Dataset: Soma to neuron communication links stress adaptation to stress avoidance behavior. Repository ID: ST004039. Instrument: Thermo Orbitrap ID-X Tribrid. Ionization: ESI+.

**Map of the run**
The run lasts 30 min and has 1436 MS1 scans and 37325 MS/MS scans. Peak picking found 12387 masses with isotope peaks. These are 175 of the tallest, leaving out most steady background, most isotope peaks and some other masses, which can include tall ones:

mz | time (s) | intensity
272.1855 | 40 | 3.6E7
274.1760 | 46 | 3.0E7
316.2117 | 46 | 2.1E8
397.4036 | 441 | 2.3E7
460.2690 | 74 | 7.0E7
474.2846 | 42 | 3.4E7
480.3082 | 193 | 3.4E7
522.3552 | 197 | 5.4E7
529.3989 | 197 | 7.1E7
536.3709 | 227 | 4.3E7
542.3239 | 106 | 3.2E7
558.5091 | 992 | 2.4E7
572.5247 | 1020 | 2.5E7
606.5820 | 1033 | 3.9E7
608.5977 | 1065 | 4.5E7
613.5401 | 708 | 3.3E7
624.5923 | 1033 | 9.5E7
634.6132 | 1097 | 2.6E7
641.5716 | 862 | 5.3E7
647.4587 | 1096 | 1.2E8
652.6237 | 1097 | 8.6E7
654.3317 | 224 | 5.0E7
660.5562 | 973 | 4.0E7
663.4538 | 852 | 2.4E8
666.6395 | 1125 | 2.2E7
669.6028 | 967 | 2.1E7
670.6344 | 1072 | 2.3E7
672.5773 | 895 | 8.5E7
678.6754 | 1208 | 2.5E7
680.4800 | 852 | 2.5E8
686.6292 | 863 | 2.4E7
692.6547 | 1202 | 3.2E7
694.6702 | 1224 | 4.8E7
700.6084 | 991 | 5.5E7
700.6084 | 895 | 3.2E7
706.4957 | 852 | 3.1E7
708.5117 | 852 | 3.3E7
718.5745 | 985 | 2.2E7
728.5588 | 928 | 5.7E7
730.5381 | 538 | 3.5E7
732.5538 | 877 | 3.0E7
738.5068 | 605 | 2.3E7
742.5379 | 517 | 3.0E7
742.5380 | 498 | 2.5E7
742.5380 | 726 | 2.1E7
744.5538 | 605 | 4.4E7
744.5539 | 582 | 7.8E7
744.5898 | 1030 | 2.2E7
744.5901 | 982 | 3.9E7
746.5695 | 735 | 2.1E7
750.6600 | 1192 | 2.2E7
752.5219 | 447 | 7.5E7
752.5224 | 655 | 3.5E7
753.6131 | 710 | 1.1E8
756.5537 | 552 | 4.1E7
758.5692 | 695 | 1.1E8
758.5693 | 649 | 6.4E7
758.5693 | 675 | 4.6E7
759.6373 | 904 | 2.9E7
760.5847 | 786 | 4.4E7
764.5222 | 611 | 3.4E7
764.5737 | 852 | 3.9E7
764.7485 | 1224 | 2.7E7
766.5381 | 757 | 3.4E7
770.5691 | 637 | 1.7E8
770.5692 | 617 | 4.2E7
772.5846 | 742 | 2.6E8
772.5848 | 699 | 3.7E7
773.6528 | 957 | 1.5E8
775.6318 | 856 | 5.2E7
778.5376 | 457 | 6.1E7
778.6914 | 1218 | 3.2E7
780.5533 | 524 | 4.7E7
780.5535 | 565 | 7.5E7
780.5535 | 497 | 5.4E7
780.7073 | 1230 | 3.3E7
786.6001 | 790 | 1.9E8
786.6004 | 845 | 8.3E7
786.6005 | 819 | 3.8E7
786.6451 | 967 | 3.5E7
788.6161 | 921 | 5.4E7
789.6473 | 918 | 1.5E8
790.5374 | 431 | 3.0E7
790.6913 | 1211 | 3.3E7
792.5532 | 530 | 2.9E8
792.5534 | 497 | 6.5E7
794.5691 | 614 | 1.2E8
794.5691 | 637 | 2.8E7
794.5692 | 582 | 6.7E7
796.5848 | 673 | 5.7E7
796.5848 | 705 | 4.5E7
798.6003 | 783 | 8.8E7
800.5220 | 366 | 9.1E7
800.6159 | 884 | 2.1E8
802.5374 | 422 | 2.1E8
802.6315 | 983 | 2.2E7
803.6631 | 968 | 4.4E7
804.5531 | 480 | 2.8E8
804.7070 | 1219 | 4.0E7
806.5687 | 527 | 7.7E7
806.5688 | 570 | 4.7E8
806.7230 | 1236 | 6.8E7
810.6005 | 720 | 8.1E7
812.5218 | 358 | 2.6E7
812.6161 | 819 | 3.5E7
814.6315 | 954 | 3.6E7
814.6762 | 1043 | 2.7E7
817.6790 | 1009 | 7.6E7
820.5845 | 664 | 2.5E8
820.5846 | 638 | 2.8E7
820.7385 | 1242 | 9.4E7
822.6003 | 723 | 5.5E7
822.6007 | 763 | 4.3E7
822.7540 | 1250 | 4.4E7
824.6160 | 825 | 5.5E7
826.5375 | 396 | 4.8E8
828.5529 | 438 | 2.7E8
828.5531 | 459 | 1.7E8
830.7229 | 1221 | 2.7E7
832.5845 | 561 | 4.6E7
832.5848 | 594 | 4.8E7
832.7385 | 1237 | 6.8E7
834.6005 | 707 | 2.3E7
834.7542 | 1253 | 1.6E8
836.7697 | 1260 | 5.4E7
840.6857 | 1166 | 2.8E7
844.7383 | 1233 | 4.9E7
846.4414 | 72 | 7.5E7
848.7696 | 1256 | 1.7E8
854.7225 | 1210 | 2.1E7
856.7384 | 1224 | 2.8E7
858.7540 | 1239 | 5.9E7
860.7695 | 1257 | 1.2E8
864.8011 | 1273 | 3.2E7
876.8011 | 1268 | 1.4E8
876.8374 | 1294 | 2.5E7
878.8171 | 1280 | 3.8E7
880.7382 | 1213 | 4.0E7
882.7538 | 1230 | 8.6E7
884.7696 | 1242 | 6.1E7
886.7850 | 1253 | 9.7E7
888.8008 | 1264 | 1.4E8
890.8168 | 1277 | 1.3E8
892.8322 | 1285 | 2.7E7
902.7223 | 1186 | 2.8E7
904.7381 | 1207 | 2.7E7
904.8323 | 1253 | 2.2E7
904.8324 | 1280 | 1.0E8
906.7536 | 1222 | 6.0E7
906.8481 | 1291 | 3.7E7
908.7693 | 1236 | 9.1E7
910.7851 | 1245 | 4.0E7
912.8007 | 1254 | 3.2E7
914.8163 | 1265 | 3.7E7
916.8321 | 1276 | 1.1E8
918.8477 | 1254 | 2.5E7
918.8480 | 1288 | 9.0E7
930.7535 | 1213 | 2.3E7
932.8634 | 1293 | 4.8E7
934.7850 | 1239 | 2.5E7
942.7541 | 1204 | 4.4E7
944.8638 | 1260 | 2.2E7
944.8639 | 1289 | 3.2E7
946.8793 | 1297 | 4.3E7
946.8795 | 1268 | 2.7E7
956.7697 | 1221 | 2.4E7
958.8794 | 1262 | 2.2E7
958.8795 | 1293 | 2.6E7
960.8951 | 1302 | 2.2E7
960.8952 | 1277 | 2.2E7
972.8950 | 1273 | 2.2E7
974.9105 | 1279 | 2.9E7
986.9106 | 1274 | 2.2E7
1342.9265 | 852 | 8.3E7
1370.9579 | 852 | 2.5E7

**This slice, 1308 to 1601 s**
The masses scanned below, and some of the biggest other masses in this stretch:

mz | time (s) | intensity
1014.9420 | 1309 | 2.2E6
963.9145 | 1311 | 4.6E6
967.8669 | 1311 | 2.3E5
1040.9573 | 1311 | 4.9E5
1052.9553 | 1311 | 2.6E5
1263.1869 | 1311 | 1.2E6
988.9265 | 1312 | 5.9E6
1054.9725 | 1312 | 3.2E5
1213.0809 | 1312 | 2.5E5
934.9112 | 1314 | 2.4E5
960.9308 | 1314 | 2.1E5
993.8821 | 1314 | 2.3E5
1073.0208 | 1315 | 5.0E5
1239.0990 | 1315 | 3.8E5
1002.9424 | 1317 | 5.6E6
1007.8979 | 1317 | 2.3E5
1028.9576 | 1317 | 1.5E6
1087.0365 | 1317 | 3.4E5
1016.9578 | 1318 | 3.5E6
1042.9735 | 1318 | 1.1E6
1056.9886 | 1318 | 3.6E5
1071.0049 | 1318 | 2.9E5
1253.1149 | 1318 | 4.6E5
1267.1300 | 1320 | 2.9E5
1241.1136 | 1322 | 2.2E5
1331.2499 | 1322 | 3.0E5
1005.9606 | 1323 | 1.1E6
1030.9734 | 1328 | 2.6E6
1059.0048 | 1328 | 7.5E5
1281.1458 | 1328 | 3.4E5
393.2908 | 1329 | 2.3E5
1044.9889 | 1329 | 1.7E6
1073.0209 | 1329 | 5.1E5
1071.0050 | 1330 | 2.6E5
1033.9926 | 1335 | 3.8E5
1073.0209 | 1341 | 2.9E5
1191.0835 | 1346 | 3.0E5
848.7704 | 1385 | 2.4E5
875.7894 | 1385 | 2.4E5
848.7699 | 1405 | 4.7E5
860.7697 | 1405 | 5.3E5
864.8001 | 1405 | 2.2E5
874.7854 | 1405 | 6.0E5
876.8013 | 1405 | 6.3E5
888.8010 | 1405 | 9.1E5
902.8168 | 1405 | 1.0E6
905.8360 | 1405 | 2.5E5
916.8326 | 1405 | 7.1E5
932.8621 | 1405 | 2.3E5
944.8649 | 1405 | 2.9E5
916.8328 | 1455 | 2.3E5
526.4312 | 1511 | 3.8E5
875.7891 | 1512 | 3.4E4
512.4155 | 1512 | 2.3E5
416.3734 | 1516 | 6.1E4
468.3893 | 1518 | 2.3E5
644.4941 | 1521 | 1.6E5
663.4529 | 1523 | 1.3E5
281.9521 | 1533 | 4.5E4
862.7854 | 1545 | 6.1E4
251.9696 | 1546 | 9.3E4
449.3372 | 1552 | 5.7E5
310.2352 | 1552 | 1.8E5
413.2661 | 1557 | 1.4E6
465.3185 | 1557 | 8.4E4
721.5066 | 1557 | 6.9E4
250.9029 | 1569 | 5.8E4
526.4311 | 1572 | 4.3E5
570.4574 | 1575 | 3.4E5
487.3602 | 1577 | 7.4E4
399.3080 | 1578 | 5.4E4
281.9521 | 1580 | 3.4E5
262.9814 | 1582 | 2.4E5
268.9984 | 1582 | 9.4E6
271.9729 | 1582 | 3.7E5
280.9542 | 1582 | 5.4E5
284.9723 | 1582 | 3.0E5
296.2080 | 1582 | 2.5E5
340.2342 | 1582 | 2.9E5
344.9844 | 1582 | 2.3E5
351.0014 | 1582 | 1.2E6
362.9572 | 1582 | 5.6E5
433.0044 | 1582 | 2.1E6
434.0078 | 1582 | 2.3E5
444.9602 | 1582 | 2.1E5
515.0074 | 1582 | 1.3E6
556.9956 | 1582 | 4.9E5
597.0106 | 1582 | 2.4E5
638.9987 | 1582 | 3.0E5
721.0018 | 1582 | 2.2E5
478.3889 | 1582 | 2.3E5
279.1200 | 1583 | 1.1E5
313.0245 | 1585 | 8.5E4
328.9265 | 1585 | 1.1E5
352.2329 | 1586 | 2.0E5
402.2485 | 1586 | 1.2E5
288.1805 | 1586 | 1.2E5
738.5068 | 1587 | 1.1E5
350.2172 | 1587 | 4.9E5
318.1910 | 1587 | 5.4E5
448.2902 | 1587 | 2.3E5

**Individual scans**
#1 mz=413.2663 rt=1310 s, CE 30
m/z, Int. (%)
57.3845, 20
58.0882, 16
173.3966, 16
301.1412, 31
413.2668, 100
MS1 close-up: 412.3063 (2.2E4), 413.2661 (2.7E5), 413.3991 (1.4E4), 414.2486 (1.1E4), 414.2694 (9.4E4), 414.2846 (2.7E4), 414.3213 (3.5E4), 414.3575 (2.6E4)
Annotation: Ion formula probably C24H38NaO4+. This scan alone may not settle the call.

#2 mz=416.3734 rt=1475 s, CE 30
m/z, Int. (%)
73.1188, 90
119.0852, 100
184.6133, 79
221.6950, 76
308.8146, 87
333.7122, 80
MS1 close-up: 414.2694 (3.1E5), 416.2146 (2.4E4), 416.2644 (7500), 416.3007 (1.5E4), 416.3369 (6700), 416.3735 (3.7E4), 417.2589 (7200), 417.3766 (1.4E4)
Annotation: Ion formula probably C24H50NO4+. This scan alone may not settle the call. Some main peaks are unassigned, so the spectrum may be mixed. The spectrum may be mixed.

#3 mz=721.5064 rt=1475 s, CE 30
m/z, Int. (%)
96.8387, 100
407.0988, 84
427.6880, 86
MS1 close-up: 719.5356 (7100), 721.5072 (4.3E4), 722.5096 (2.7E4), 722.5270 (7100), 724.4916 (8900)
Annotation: Ion formula probably C36H74NaO12+. This ion alone may not settle the call. Some main peaks are unassigned, so the spectrum may be mixed.

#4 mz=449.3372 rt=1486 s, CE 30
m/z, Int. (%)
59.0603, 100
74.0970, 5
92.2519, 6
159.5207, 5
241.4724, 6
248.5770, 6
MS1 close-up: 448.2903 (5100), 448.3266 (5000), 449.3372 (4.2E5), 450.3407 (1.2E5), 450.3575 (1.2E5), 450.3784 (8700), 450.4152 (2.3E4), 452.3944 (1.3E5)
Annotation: Ion formula probably C26H45N2O4+. This scan alone may not settle the call. Estimated probability 0.86.
Assigned peaks: 59.0603 = C2H7N2+ | 74.0970 = C4H12N+

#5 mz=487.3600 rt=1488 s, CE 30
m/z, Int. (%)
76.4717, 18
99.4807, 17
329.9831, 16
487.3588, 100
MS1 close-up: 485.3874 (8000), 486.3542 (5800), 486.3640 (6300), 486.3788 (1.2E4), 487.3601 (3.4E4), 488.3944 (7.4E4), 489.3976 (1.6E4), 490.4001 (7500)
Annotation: Ion formula probably C25H52NaO7+. This ion alone may not settle the call.

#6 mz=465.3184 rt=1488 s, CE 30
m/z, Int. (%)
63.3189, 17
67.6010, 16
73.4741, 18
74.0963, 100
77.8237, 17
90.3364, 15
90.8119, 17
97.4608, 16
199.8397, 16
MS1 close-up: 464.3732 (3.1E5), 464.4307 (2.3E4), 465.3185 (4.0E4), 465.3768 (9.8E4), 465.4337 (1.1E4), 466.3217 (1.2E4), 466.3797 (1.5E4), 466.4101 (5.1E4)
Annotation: Composition C25H46NaO6+; not identified further. This ion alone may not settle the call. Some main peaks are unassigned, so the spectrum may be mixed. The spectrum may be mixed.

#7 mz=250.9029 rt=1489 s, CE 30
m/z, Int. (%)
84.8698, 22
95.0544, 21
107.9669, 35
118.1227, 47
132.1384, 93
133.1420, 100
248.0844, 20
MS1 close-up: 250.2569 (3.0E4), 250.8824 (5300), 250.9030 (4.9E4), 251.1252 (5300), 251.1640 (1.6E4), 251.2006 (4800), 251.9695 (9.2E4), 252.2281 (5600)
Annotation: Formula: undetermined. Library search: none. The spectrum may be mixed.

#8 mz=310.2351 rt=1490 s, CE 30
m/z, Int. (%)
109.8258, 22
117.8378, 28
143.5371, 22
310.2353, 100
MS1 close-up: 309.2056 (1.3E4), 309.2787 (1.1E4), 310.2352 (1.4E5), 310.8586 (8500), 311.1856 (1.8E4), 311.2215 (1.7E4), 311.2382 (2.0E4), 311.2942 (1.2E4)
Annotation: Composition C16H33NNaO3+; not identified further. This ion alone may not settle the call.

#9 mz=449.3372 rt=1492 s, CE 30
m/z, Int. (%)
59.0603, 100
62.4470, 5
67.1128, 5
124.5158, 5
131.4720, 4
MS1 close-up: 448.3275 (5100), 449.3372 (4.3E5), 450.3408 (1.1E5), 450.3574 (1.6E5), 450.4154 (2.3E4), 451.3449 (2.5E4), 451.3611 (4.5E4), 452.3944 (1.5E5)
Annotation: Ion formula probably C26H45N2O4+. This scan alone may not settle the call. Estimated probability 0.87.
Assigned peaks: 59.0603 = C2H7N2+

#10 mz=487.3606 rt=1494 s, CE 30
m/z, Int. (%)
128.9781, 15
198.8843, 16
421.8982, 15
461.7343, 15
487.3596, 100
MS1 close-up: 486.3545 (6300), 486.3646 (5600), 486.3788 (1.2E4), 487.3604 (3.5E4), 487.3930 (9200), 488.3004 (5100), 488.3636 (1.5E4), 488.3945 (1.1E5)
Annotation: Composition C25H52NaO7+; not identified further. This ion alone may not settle the call.

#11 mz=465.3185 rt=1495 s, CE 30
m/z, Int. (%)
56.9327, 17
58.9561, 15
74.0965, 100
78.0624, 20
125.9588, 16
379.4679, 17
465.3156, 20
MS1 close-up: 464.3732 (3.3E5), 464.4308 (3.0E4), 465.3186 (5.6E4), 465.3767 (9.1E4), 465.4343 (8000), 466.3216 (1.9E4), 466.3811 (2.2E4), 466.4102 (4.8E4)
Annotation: Composition C25H46NaO6+; not identified further. This ion alone may not settle the call. Some main peaks are unassigned, so the spectrum may be mixed. The spectrum may be mixed.

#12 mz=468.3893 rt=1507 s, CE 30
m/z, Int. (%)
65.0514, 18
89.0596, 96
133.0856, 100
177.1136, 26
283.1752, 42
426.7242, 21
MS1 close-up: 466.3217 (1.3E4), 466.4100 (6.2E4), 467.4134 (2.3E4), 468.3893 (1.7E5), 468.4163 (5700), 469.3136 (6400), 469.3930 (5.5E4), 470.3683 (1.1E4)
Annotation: Composition C24H54NO7+; not identified further. Estimated probability 0.93.
Assigned peaks: 283.1752 = C12H27O7+ (loss of C12H27N)

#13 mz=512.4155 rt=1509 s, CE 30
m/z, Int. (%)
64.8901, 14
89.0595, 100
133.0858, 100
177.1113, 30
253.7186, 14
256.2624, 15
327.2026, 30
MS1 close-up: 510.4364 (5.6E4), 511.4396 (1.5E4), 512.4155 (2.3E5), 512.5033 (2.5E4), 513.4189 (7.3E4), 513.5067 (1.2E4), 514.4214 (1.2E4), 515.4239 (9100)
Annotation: C26H58NO8+; most likely C26H54O8 as [M+NH4]+. No structure assigned. Estimated probability 0.95. Likely class: Organooxygen compounds.
Assigned peaks: 89.0595 = C4H9O2+ | 133.0858 = C6H13O3+ | 177.1113 = C8H17O4+ | 256.2624 = C16H34NO+

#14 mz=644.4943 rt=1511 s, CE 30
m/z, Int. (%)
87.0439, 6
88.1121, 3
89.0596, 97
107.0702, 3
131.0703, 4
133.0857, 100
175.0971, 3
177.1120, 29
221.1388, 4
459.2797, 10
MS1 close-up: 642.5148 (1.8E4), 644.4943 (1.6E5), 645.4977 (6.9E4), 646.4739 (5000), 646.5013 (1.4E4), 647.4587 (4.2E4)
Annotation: C32H70NO11+; most likely C32H66O11 as [M+NH4]+. No structure assigned. Estimated probability 0.90. Likely class: Organooxygen compounds.
Possible structures for C32H66O11 [M+NH4]+ (probability): CCCCCCCCCCCCOCCOCCOCCOCCOCCOCCOCCOCCOCCOCCO (37%) | CC(C)CC(C)CC(CC(C)C)OCCOCCOCCOCCOCCOCCOCCOCCOCCOCCO (6%) | CCCCCCCCCCC(C)OCCOCCOCCOCCOCCOCCOCCOCCOCCOCCO (in silico) (4%) | none of these (53%)
Assigned peaks: 87.0439 = C4H7O2+ | 89.0596 = C4H9O2+ | 133.0857 = C6H13O3+ | 177.1120 = C8H17O4+ | 221.1388 = C10H21O5+ | 459.2797 = C20H43O11+ (loss of C12H27N)

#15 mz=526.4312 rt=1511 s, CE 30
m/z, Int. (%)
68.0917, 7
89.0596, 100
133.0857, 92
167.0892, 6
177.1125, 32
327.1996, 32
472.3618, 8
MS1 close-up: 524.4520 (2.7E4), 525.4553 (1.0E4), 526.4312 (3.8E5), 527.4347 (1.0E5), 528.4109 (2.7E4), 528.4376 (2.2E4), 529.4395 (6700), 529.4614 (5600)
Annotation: C27H60NO8+; most likely C27H56O8 as [M+NH4]+. No structure assigned. Estimated probability 0.98. Likely class: Organooxygen compounds.
Possible structures for C27H56O8 [M+NH4]+ (probability): CCCCCCCCCCCCCOCCOCCOCCOCCOCCOCCOCCO (19%) | CCCCCCCCCCCC(C)OCCOCCOCCOCCOCCOCCOCCO (in silico) (10%) | none of these (71%)

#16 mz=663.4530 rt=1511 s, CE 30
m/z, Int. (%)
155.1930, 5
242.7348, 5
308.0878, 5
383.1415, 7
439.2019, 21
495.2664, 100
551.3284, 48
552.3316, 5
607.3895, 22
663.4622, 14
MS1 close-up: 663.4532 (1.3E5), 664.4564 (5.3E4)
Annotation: Putatively Tris(2,4-di-tert-butylphenyl)phosphate (C42H63O4P, [M+H]+): CC(C)(C)c1ccc(OP(=O)(Oc2ccc(C(C)(C)C)cc2C(C)(C)C)Oc2ccc(C(C)(C)C)cc2C(C)(C)C)c(C(C)(C)C)c1 Isomers are not excluded.
Assigned peaks: 439.2019 = C26H32O4P+ | 495.2664 = C30H40O4P+ (loss of C12H24) | 551.3284 = C34H48O4P+ (loss of C8H16) | 607.3895 = C38H56O4P+ (loss of C4H8)

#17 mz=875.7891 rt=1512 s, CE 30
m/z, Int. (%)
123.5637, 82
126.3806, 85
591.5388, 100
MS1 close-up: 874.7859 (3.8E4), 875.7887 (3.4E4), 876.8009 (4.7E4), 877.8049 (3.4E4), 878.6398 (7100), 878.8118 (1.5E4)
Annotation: Ion formula probably C55H104NO6+. What was isolated is the M+1 isotope of that ion.

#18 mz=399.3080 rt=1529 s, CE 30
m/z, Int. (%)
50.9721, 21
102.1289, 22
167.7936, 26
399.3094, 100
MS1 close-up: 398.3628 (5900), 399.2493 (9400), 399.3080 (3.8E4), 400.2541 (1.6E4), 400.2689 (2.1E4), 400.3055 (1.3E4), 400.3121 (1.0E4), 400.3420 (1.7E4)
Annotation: Composition C21H44NaO5+; not identified further. This ion alone may not settle the call.

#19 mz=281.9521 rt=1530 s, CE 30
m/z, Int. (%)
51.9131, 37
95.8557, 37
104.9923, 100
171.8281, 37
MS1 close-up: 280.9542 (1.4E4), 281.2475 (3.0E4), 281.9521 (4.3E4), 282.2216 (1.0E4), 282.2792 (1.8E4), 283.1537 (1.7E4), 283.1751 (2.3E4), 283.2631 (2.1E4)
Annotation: Reads as inorganic or metal-containing ion. Estimated probability 0.65. The spectrum may be mixed.

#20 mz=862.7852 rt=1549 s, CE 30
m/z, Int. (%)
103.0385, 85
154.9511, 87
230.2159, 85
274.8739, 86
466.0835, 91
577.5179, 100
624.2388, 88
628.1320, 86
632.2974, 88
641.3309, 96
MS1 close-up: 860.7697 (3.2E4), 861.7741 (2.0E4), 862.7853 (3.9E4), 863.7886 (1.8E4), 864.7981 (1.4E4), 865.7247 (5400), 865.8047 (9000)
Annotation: Ion formula probably C54H104NO6+. Some main peaks are unassigned, so the spectrum may be mixed.

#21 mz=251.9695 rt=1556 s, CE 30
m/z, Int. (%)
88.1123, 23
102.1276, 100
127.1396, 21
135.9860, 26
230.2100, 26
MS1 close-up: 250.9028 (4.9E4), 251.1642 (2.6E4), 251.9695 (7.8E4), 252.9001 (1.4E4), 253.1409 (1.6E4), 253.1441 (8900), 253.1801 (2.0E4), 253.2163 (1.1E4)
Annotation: Formula: undetermined. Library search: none.

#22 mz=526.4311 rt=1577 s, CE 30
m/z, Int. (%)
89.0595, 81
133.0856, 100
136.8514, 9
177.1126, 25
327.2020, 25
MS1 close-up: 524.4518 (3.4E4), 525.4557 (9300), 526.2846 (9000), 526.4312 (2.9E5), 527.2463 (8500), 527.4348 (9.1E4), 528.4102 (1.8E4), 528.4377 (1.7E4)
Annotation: C27H60NO8+; most likely C27H56O8 as [M+NH4]+. No structure assigned. Estimated probability 0.98. Likely class: Organooxygen compounds.
Possible structures for C27H56O8 [M+NH4]+ (probability): CCCCCCCCCCCCCOCCOCCOCCOCCOCCOCCOCCO (19%) | CCCCCCCCCCCC(C)OCCOCCOCCOCCOCCOCCOCCO (in silico) (10%) | none of these (71%)

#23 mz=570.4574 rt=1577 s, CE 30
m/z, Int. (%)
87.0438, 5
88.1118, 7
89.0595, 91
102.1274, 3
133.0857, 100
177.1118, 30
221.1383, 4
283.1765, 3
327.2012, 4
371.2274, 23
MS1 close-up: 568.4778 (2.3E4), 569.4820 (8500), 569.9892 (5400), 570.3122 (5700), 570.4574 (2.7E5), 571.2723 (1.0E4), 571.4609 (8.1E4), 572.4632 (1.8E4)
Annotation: C29H64NO9+; most likely C29H60O9 as [M+NH4]+. No structure assigned. Estimated probability 0.96. Likely class: Organooxygen compounds.
Possible structures for C29H60O9 [M+NH4]+ (probability): CCCCCCCCCCCC(C)OCCOCCOCCOCCOCCOCCOCCOCCO (26%) | CCCCCCCCCCCCCOCCOCCOCCOCCOCCOCCOCCOCCO (14%) | CCCCCCCCCCC(CC)OCCOCCOCCOCCOCCOCCOCCOCCO (in silico) (4%) | CCCCCCC(CCCCCC)OCCOCCOCCOCCOCCOCCOCCOCCO (in silico) (3%) | none of these (53%)
Assigned peaks: 87.0438 = C4H7O2+ | 89.0595 = C4H9O2+ | 133.0857 = C6H13O3+ | 177.1118 = C8H17O4+ | 371.2274 = C16H35O9+ (loss of C13H29N)

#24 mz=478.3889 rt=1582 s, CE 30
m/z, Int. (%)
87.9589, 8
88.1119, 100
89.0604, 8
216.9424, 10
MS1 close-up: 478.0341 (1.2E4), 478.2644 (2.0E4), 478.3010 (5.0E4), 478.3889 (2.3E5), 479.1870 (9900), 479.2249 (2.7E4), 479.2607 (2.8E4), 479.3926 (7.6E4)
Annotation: Composition C29H52NO4+; not identified further. Estimated probability 0.91.
Assigned peaks: 88.1119 = C5H14N+

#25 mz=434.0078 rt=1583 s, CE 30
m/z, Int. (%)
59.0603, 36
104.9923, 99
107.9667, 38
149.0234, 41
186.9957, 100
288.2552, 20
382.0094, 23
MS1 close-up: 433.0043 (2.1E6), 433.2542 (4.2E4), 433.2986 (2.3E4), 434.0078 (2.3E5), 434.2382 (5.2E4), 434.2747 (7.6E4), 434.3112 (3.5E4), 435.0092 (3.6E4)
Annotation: Fragments with one fitting formula: 59.0603 C2H7N2+. Candidate ion formulas, none certain: C12H14N5O7P2S+, score 0.10. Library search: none. The spectrum may be mixed.

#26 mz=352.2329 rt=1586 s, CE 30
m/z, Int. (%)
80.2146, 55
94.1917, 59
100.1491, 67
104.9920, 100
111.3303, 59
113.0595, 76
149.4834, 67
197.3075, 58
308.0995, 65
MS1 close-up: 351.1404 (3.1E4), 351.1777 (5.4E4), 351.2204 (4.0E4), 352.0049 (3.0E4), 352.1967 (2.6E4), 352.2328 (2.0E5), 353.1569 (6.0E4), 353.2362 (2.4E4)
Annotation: Ion formula probably C16H34NO7+. This ion alone may not settle the call. Some main peaks are unassigned, so the spectrum may be mixed.

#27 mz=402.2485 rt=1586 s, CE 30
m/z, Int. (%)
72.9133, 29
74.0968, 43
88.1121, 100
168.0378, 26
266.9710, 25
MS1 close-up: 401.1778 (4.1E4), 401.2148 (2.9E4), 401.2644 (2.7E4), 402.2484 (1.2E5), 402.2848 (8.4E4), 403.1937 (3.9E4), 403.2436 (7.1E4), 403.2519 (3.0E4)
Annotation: Ion formula probably C20H36NO7+. Estimated probability 0.54. The spectrum may be mixed.
Assigned peaks: 74.0968 = C4H12N+ | 88.1121 = C5H14N+

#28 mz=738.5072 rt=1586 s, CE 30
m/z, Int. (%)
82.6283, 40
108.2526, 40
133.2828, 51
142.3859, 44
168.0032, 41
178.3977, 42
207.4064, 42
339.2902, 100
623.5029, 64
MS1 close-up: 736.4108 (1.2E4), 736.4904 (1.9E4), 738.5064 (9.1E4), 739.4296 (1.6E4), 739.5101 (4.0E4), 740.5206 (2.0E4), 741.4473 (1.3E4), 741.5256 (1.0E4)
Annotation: Ion formula probably C41H73NO8P+. Some main peaks are unassigned, so the spectrum may be mixed.

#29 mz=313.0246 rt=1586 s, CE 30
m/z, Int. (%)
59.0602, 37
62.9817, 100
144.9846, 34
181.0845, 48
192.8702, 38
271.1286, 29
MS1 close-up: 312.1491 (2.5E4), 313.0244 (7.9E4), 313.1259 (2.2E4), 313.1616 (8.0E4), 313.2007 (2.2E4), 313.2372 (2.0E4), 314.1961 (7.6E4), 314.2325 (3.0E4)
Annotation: Reads as inorganic or metal-containing ion. Estimated probability 0.80. The spectrum may be mixed.

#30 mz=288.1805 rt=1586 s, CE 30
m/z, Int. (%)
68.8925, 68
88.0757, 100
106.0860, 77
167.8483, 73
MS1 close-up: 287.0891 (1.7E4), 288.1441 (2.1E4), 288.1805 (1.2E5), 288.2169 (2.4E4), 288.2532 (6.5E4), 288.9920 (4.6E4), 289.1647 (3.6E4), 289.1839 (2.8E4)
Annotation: Ion formula probably C14H26NO5+. Estimated probability 0.85. The spectrum may be mixed.
Assigned peaks: 88.0757 = C4H10NO+ | 106.0860 = C4H12NO2+ (loss of C10H14O3)

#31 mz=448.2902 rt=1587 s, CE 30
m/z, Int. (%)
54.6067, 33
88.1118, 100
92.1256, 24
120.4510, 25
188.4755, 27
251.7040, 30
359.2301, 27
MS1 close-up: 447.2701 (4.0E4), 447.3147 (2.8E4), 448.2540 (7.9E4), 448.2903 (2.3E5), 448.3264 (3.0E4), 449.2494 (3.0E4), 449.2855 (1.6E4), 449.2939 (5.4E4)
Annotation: Composition C22H42NO8+; not identified further. This scan alone may not settle the call. Some main peaks are unassigned, so the spectrum may be mixed.

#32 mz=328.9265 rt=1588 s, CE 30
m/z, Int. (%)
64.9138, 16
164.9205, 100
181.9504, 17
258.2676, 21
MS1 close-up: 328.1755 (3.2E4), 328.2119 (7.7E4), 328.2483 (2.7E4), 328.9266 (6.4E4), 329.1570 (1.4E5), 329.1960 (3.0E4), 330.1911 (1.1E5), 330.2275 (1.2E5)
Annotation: Reads as inorganic or metal-containing ion. Estimated probability 0.65. The spectrum may be mixed.

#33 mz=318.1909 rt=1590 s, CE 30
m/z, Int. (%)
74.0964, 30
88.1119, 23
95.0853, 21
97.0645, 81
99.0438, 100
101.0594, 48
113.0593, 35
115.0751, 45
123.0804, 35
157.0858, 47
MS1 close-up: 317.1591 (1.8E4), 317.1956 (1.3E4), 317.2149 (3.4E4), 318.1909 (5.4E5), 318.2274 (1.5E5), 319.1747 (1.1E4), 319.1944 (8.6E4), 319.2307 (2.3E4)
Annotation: Composition C15H28NO6+; not identified further. Estimated probability 0.98.
Assigned peaks: 95.0853 = C7H11+ | 97.0645 = C6H9O+ | 99.0438 = C5H7O2+ | 101.0594 = C5H9O2+ | 113.0593 = C6H9O2+ | 115.0751 = C6H11O2+ | 123.0804 = C8H11O+ (loss of C7H17NO5) | 157.0858 = C8H13O3+ (loss of C7H15NO3)

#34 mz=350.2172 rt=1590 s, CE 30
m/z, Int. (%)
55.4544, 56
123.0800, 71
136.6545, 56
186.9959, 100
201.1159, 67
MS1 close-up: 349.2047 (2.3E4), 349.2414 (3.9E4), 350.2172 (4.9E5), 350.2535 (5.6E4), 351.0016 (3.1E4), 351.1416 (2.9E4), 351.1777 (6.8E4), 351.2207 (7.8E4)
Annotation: Composition C16H32NO7+; not identified further. This scan alone may not settle the call. Some main peaks are unassigned, so the spectrum may be mixed.

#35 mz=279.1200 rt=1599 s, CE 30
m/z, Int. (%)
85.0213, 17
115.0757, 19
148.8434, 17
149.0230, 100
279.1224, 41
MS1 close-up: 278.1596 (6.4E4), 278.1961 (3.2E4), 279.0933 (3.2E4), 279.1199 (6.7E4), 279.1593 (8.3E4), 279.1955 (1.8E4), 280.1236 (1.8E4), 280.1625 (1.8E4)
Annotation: Ion formula probably C13H20NaO5+. This ion alone may not settle the call. Estimated probability 0.88. The spectrum may be mixed.
Assigned peaks: 115.0757 = C6H11O2+ (loss of C7H9NaO3) | 149.0230 = C8H5O3+ | 279.1224 = C13H20NaO5+ precursor

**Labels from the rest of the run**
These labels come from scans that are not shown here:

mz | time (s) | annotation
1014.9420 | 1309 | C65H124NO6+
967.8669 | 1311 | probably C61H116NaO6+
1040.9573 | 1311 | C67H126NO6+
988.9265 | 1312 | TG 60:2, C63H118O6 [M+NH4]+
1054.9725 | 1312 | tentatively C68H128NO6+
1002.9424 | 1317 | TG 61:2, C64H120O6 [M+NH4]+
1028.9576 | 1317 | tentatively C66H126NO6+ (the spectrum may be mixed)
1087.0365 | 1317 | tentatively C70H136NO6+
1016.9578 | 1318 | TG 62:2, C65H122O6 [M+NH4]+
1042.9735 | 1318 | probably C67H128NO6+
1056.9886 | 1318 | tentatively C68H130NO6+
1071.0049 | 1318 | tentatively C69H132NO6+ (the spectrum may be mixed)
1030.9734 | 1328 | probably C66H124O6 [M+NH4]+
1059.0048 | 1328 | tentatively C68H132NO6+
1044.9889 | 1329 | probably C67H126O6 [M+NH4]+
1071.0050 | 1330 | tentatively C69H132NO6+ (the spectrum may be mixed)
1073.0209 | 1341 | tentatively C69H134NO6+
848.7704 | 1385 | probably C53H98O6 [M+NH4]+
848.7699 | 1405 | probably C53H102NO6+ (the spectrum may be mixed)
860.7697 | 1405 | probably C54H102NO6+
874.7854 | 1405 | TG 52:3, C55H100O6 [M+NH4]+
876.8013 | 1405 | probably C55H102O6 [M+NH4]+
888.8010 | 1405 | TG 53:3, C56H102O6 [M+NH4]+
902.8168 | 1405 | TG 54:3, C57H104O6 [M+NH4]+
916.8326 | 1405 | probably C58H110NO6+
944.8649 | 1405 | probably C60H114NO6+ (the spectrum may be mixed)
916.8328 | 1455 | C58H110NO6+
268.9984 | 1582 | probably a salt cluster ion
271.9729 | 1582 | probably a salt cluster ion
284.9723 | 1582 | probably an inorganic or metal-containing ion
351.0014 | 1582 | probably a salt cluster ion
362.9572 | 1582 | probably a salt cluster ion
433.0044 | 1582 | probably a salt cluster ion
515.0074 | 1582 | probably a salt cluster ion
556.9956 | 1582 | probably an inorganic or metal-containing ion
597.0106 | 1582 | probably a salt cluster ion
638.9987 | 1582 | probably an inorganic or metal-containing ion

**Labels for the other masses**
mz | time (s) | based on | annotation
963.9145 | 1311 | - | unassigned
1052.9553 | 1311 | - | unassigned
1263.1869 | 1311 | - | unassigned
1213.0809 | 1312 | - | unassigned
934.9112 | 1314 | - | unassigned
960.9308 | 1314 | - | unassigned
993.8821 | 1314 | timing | probably [M+Na]+ of the molecule that gives 988.9265 (TG 60:2)
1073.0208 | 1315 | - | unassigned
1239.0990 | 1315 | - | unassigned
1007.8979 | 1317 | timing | probably [M+Na]+ of the molecule that gives 1002.9424 (TG 61:2)
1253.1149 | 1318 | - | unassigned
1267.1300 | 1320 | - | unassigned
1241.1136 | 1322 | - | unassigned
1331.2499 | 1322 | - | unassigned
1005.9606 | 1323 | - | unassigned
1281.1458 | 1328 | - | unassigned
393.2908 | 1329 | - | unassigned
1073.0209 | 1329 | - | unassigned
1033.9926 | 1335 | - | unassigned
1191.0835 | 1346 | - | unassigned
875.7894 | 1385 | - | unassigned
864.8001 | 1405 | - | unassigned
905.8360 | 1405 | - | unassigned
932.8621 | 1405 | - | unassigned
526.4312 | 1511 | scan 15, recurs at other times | probably C27H56O8 [M+NH4]+ (perhaps background, or a peak's tail)
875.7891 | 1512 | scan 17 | perhaps an isotope peak of C55H104NO6+
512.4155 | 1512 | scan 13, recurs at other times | probably C26H54O8 [M+NH4]+ (perhaps background, or a peak's tail)
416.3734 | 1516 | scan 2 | tentatively C24H50NO4+ (the spectrum may be mixed)
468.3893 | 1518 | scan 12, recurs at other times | C24H54NO7+ (perhaps background, or a peak's tail)
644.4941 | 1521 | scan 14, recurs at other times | probably C32H66O11 [M+NH4]+ (perhaps background, or a peak's tail)
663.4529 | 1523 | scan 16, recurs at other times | putatively Tris(2,4-di-tert-butylphenyl)phosphate, C42H63O4P [M+H]+, usually a lab contaminant (perhaps background, or a peak's tail)
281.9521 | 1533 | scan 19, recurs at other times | probably an inorganic or metal-containing ion (perhaps background, or a peak's tail)
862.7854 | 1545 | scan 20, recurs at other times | tentatively C54H104NO6+ (the spectrum may be mixed) (perhaps background, or a peak's tail)
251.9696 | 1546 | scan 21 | unassigned
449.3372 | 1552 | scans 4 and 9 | tentatively C26H45N2O4+
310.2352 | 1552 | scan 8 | probably C16H33NNaO3+
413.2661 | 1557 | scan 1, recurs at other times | tentatively C24H38NaO4+ (perhaps background, or a peak's tail)
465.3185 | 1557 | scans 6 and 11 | probably C25H46NaO6+ (the spectrum may be mixed)
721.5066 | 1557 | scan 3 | tentatively C36H74NaO12+ (the spectrum may be mixed)
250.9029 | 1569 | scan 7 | unassigned
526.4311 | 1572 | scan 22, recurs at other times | probably C27H56O8 [M+NH4]+ (perhaps background, or a peak's tail)
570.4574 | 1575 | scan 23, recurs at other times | probably C29H60O9 [M+NH4]+ (perhaps background, or a peak's tail)
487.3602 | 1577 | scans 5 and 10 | tentatively C25H52NaO7+
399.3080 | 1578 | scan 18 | probably C21H44NaO5+
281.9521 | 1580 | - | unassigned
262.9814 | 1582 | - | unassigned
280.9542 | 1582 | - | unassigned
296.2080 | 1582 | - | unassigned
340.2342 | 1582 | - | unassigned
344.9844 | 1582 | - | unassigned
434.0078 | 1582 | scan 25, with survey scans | probably an isotope peak of 433.0044
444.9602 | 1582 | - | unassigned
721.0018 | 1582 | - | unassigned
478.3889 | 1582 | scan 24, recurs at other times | C29H52NO4+ (perhaps background, or a peak's tail)
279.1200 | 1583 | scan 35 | tentatively C13H20NaO5+ (the spectrum may be mixed)
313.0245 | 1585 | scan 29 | probably an inorganic or metal-containing ion
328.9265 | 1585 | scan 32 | probably an inorganic or metal-containing ion
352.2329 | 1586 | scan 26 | tentatively C16H34NO7+ (the spectrum may be mixed)
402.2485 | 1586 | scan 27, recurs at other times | tentatively C20H36NO7+ (the spectrum may be mixed) (perhaps background, or a peak's tail)
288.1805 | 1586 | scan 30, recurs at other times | tentatively C14H26NO5+ (the spectrum may be mixed) (perhaps background, or a peak's tail)
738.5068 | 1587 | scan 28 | tentatively C41H73NO8P+ (the spectrum may be mixed)
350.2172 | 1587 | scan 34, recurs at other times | probably C16H32NO7+ (the spectrum may be mixed) (perhaps background, or a peak's tail)
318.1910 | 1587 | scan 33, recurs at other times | C15H28NO6+ (perhaps background, or a peak's tail)
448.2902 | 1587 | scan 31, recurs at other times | probably C22H42NO8+ (the spectrum may be mixed) (perhaps background, or a peak's tail)

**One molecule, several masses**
- At 1312 s, 2 masses probably come from one molecule, TG 60:2 (C63H118O6): 988.9265 [M+NH4]+ and 993.8821 [M+Na]+.
- At 1317 s, 2 masses probably come from one molecule, TG 61:2 (C64H120O6): 1002.9424 [M+NH4]+ and 1007.8979 [M+Na]+.